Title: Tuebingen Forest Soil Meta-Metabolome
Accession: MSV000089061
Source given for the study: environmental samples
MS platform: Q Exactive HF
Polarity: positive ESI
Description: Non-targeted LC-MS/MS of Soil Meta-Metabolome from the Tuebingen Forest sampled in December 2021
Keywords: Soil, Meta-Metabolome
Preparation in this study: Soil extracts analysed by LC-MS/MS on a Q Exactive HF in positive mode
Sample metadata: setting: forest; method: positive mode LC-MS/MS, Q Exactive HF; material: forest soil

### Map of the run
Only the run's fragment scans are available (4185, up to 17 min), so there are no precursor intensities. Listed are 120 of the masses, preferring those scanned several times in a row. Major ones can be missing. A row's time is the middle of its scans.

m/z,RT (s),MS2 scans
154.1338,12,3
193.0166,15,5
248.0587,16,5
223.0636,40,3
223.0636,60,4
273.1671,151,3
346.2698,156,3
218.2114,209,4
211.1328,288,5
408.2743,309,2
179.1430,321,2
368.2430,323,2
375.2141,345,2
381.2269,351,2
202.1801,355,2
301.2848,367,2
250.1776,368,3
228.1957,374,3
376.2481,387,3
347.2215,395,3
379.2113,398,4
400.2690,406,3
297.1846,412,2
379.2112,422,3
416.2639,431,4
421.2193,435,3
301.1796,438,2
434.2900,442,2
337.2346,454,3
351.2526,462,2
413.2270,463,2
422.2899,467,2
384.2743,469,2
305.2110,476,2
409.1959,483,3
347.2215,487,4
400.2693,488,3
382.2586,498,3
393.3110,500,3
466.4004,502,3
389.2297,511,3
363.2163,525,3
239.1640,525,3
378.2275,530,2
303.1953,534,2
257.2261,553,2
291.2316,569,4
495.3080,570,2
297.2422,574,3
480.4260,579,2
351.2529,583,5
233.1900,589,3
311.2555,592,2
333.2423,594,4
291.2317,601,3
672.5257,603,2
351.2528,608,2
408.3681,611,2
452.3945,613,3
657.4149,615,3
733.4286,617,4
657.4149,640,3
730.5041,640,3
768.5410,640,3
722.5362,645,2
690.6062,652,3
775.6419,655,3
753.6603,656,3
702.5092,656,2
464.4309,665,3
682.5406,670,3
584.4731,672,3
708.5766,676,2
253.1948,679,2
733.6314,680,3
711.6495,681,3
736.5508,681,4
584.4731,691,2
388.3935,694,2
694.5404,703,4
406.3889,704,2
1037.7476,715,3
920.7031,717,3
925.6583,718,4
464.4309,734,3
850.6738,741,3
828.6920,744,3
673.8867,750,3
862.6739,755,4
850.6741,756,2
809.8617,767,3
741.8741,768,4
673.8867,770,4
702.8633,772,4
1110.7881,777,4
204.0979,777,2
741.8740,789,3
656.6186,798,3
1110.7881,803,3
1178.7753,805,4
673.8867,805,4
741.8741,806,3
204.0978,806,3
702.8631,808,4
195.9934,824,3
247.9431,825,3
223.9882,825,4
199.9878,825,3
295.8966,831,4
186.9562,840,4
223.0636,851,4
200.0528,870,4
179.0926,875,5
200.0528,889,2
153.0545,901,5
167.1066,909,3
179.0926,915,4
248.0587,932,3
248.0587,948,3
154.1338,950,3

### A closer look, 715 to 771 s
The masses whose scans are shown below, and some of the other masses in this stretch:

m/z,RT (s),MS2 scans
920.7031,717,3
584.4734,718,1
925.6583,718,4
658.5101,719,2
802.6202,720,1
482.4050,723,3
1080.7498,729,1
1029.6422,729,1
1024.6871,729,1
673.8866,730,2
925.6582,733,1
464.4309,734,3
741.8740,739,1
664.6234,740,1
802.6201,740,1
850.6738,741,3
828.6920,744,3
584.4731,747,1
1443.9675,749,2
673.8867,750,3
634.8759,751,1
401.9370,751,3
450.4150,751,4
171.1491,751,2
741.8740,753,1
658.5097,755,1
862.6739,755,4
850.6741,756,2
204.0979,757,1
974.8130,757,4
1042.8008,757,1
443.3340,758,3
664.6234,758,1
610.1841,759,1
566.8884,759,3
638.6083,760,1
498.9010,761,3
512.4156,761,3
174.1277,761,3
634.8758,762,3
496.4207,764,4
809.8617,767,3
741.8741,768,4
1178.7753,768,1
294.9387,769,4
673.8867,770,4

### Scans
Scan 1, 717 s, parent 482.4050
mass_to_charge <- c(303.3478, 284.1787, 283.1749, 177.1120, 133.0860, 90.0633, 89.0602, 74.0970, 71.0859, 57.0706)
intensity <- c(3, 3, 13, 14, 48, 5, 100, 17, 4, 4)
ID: C25H56NO7+; most likely C25H52O7 as [M+NH4]+. No structure assigned. Class: Organooxygen compounds.
Candidates for C25H52O7 [M+NH4]+, with the chance of each: CCCCCCCCCCCCCOCCOCCOCCOCCOCCOCCO (0.21); CCCCCCCCCCCC(C)OCCOCCOCCOCCOCCOCCO (in silico) (0.12); CC(C)CCCCCCCCCCOCCOCCOCCOCCOCCOCCO (0.03); other (0.64)
Annotated peaks: 57.0706: C4H9+; 283.1749: C12H27O7+

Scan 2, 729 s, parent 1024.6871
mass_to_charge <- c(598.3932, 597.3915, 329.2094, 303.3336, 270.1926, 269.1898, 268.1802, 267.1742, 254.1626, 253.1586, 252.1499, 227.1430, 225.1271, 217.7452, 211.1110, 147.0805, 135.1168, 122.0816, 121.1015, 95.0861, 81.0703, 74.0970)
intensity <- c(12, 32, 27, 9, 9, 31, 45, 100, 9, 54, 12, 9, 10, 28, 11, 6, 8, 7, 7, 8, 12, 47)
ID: Small ions: 135.1168 C10H15+, 122.0816 C4H12NO3+, 95.0861 C7H11+, 81.0703 C6H9+.

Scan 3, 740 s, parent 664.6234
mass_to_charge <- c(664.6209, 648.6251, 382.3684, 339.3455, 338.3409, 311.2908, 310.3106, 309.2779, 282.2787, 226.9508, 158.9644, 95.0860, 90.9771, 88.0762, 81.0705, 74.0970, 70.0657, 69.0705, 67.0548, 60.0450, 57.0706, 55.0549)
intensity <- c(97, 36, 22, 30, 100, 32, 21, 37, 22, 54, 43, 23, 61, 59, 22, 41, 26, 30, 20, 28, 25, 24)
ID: Ion formula probably C42H82NO4+.
Annotated peaks: 55.0549: C4H7+; 57.0706: C4H9+; 60.0450: C2H6NO+; 67.0548: C5H7+; 69.0705: C5H9+; 70.0657: C4H8N+; 74.0970: C4H12N+; 81.0705: C6H9+; 88.0762: C4H10NO+; 95.0860: C7H11+; 282.2787: C18H36NO+; 310.3106: C20H40NO+; 382.3684: C24H48NO2+; 664.6209: C42H82NO4+ precursor

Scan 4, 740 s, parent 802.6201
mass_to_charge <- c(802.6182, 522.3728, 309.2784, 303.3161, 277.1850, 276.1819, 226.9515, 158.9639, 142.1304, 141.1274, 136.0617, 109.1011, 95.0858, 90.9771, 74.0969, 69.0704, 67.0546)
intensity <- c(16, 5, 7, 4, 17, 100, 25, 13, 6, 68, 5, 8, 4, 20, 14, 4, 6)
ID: Small ions: 141.1274 C9H17O+, 136.0617 C5H6N5+, 109.1011 C8H13+, 74.0969 C4H12N+, 67.0546 C5H7+.

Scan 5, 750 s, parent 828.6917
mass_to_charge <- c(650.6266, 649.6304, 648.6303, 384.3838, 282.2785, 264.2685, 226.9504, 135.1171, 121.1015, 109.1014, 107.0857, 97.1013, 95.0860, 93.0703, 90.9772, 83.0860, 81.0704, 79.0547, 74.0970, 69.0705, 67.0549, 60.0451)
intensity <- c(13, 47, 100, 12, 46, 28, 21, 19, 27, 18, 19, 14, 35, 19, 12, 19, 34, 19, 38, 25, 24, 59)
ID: Ion formula probably C48H94NO9+.
Annotated peaks: 67.0549: C5H7+; 69.0705: C5H9+; 79.0547: C6H7+; 81.0704: C6H9+; 83.0860: C6H11+; 93.0703: C7H9+; 95.0860: C7H11+; 97.1013: C7H13+; 107.0857: C8H11+; 109.1014: C8H13+; 135.1171: C10H15+; 264.2685: C18H34N+; 282.2785: C18H36NO+; 384.3838: C24H50NO2+; 648.6303: C42H82NO3+; 649.6304: C46H81O+

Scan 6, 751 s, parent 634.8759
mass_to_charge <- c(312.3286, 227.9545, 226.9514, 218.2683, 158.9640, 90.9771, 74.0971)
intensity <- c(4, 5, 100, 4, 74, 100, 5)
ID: Reads as salt cluster ion.

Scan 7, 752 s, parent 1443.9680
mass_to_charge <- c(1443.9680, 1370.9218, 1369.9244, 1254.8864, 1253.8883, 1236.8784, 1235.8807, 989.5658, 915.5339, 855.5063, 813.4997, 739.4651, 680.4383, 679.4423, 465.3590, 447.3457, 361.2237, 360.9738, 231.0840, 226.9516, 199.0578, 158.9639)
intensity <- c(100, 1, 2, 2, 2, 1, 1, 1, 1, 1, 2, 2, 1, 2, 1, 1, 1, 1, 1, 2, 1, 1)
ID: Unknown.

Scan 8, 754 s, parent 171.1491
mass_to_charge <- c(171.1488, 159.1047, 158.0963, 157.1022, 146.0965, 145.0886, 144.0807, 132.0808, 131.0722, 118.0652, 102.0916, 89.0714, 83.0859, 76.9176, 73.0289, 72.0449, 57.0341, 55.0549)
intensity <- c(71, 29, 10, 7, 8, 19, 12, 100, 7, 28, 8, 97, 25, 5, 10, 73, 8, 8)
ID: C9H19N2O+; most likely C9H18N2O as [M+H]+. No structure assigned.

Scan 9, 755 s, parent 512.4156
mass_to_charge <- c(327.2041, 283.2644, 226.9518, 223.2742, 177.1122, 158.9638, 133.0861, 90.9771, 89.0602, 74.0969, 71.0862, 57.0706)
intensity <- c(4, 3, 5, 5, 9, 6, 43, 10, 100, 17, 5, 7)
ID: Tentatively Dodecylheptaglycol, CCCCCCCCCCCCOCCOCCOCCOCCOCCOCCOCCO or a related isomer (C26H54O8, [M+NH4]+).
Annotated peaks: 57.0706: C4H9+; 71.0862: C5H11+; 89.0602: C4H9O2+; 177.1122: C8H17O4+

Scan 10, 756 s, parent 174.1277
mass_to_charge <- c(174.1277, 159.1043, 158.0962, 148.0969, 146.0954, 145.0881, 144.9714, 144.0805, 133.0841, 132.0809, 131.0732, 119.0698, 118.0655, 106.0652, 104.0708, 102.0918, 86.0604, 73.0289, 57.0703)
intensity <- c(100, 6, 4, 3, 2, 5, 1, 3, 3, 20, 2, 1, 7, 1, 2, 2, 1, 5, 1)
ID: [M+H]+ of C12H15N, probably 2,2,4-Trimethyl-1,2-dihydroquinoline, CC1=CC(C)(C)Nc2ccccc21. Class: Quinolines and derivatives.
Candidates for C12H15N [M+H]+, with the chance of each: 2,2,4-Trimethyl-1,2-dihydroquinoline, CC1=CC(C)(C)Nc2ccccc21 (0.74); other (0.26)
Annotated peaks: 57.0703: C4H9+; 106.0652: C7H8N+; 118.0655: C8H8N+; 132.0809: C9H10N+; 144.0805: C10H10N+; 145.0881: C10H11N+•; 158.0962: C11H12N+; 159.1043: C11H13N+•; 174.1277: C12H16N+ precursor

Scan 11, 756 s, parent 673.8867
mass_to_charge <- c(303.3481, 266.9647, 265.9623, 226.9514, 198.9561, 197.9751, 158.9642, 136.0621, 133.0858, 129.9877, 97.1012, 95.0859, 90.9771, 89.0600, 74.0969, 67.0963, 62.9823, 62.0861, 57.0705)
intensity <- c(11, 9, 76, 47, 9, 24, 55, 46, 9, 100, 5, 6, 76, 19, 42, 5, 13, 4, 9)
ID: Reads as inorganic or metal-containing ion. This scan alone may not settle the call.

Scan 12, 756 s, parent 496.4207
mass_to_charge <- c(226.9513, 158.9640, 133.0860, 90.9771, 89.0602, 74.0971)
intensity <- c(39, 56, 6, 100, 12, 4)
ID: Ion formula probably C26H58NO7+. Much of the strong signal is not assigned to this ion.

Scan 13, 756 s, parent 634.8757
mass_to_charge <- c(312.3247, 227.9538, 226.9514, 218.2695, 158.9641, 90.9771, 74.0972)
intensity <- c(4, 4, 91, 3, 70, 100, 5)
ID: Reads as salt cluster ion.

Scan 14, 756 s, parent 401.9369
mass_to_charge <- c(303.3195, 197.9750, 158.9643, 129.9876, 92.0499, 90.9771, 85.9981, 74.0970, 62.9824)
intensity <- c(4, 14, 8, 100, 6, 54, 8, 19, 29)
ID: Reads as inorganic or metal-containing ion.

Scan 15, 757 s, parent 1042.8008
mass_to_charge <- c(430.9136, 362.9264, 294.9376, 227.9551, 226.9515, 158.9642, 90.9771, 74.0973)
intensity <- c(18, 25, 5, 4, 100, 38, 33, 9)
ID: Reads as salt cluster ion.

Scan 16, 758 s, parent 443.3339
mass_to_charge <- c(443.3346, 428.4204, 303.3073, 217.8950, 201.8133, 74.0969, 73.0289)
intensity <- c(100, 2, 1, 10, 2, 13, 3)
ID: The ion is C23H48NaO6+. This ion alone may not settle the call.

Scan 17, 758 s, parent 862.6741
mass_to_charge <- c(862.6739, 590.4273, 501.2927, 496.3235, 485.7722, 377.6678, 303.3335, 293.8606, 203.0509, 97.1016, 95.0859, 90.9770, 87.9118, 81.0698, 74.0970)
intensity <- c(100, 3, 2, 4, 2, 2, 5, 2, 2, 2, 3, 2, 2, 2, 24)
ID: Small ions: 97.1016 C7H13+, 95.0859 C7H11+, 81.0698 C6H9+.

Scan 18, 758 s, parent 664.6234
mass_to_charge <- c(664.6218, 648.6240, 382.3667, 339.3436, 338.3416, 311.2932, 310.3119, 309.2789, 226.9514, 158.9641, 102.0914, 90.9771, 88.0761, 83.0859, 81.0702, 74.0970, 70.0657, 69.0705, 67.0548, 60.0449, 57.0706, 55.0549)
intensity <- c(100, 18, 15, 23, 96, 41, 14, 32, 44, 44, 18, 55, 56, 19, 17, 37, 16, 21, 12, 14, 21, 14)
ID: Ion formula probably C42H82NO4+.
Annotated peaks: 55.0549: C4H7+; 57.0706: C4H9+; 60.0449: C2H6NO+; 67.0548: C5H7+; 69.0705: C5H9+; 70.0657: C4H8N+; 74.0970: C4H12N+; 81.0702: C6H9+; 83.0859: C6H11+; 88.0761: C4H10NO+; 102.0914: C5H12NO+; 309.2789: C20H37O2+; 338.3416: C22H44NO+; 664.6218: C42H82NO4+ precursor

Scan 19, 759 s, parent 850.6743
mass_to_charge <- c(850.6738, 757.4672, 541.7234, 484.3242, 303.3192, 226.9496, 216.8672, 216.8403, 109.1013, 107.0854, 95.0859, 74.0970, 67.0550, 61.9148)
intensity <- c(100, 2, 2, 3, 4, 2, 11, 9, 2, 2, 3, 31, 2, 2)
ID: Small ions: 109.1013 C8H13+, 107.0854 C8H11+, 95.0859 C7H11+.

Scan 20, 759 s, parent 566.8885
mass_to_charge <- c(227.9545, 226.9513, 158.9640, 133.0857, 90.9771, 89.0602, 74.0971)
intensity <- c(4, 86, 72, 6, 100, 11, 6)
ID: Reads as salt cluster ion.

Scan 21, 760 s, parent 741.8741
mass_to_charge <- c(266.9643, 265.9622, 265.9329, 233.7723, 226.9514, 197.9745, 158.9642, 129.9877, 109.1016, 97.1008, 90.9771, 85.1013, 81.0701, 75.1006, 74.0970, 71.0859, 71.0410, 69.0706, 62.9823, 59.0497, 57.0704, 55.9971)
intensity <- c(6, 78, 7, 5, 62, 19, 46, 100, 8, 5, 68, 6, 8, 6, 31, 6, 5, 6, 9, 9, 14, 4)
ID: Small ions: 109.1016 C8H13+, 85.1013 C6H13+, 81.0701 C6H9+, 71.0859 C5H11+, 57.0704 C4H9+.

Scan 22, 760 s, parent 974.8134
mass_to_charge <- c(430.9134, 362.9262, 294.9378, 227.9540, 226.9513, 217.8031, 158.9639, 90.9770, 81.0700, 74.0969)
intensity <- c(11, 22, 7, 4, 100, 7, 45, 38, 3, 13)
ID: Reads as salt cluster ion.

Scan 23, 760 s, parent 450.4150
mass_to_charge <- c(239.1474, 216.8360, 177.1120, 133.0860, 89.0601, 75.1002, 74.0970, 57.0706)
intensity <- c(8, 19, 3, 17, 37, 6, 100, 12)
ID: Ion formula probably C25H56NO5+.
Annotated peaks: 57.0706: C4H9+

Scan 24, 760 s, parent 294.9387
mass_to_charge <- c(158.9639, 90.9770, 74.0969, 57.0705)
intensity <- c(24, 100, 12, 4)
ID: Reads as salt cluster ion.

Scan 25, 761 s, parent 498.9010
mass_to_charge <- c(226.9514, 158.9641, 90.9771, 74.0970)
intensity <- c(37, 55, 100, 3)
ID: Reads as salt cluster ion.

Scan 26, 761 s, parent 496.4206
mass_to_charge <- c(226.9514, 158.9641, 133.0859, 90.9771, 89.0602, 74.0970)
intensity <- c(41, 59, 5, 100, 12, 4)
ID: Ion formula probably C26H58NO7+. Much of the strong signal is not assigned to this ion.

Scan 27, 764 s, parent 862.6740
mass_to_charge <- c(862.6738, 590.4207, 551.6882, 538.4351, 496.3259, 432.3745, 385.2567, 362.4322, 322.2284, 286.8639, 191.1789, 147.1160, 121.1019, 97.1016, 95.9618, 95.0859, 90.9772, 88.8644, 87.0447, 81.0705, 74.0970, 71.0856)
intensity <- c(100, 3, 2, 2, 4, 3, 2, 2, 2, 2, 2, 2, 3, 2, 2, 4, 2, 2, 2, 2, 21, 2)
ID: Small ions: 97.1016 C7H13+, 95.0859 C7H11+, 74.0970 C4H12N+, 71.0856 C5H11+.

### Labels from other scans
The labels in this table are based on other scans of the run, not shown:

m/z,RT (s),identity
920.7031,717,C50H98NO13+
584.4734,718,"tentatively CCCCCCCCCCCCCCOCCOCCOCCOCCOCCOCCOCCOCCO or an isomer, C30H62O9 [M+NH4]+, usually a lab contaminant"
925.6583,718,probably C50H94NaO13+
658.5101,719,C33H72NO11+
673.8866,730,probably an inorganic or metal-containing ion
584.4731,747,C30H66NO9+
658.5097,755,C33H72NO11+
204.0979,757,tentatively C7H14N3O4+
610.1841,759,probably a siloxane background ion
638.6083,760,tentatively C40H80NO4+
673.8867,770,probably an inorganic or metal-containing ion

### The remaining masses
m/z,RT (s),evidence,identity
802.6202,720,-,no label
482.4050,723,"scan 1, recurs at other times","probably C25H52O7 [M+NH4]+ (perhaps background, or a peak's tail)"
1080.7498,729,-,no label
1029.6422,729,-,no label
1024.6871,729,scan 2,no label
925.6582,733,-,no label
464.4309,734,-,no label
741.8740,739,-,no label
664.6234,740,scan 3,tentatively C42H82NO4+
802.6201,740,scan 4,no label
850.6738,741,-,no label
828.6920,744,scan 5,tentatively C48H94NO9+
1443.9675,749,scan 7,no label
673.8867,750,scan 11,probably an inorganic or metal-containing ion
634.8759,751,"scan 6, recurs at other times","probably a salt cluster ion (perhaps background, or a peak's tail)"
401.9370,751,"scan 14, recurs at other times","probably an inorganic or metal-containing ion (perhaps background, or a peak's tail)"
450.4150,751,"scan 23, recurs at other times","tentatively C25H56NO5+ (perhaps background, or a peak's tail)"
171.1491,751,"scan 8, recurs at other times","probably C9H18N2O [M+H]+ (perhaps background, or a peak's tail)"
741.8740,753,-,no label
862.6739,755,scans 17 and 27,no label
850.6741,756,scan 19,no label
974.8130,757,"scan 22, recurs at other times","probably a salt cluster ion (perhaps background, or a peak's tail)"
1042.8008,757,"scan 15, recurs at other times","probably a salt cluster ion (perhaps background, or a peak's tail)"
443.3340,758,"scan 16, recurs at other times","probably C23H48NaO6+ (perhaps background, or a peak's tail)"
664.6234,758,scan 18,tentatively C42H82NO4+
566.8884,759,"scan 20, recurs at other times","probably a salt cluster ion (perhaps background, or a peak's tail)"
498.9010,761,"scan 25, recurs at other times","probably a salt cluster ion (perhaps background, or a peak's tail)"
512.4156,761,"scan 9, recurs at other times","tentatively Dodecylheptaglycol or an isomer, C26H54O8 [M+NH4]+, usually a lab contaminant (perhaps background, or a peak's tail)"
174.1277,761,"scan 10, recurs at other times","likely 2,2,4-Trimethyl-1,2-dihydroquinoline, C12H15N [M+H]+, usually a lab contaminant (perhaps background, or a peak's tail)"
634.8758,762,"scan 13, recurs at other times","probably a salt cluster ion (perhaps background, or a peak's tail)"
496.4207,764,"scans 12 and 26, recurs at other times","tentatively C26H58NO7+ (the spectrum may be mixed) (perhaps background, or a peak's tail)"
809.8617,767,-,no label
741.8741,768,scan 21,no label
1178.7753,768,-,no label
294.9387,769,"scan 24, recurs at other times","probably a salt cluster ion (perhaps background, or a peak's tail)"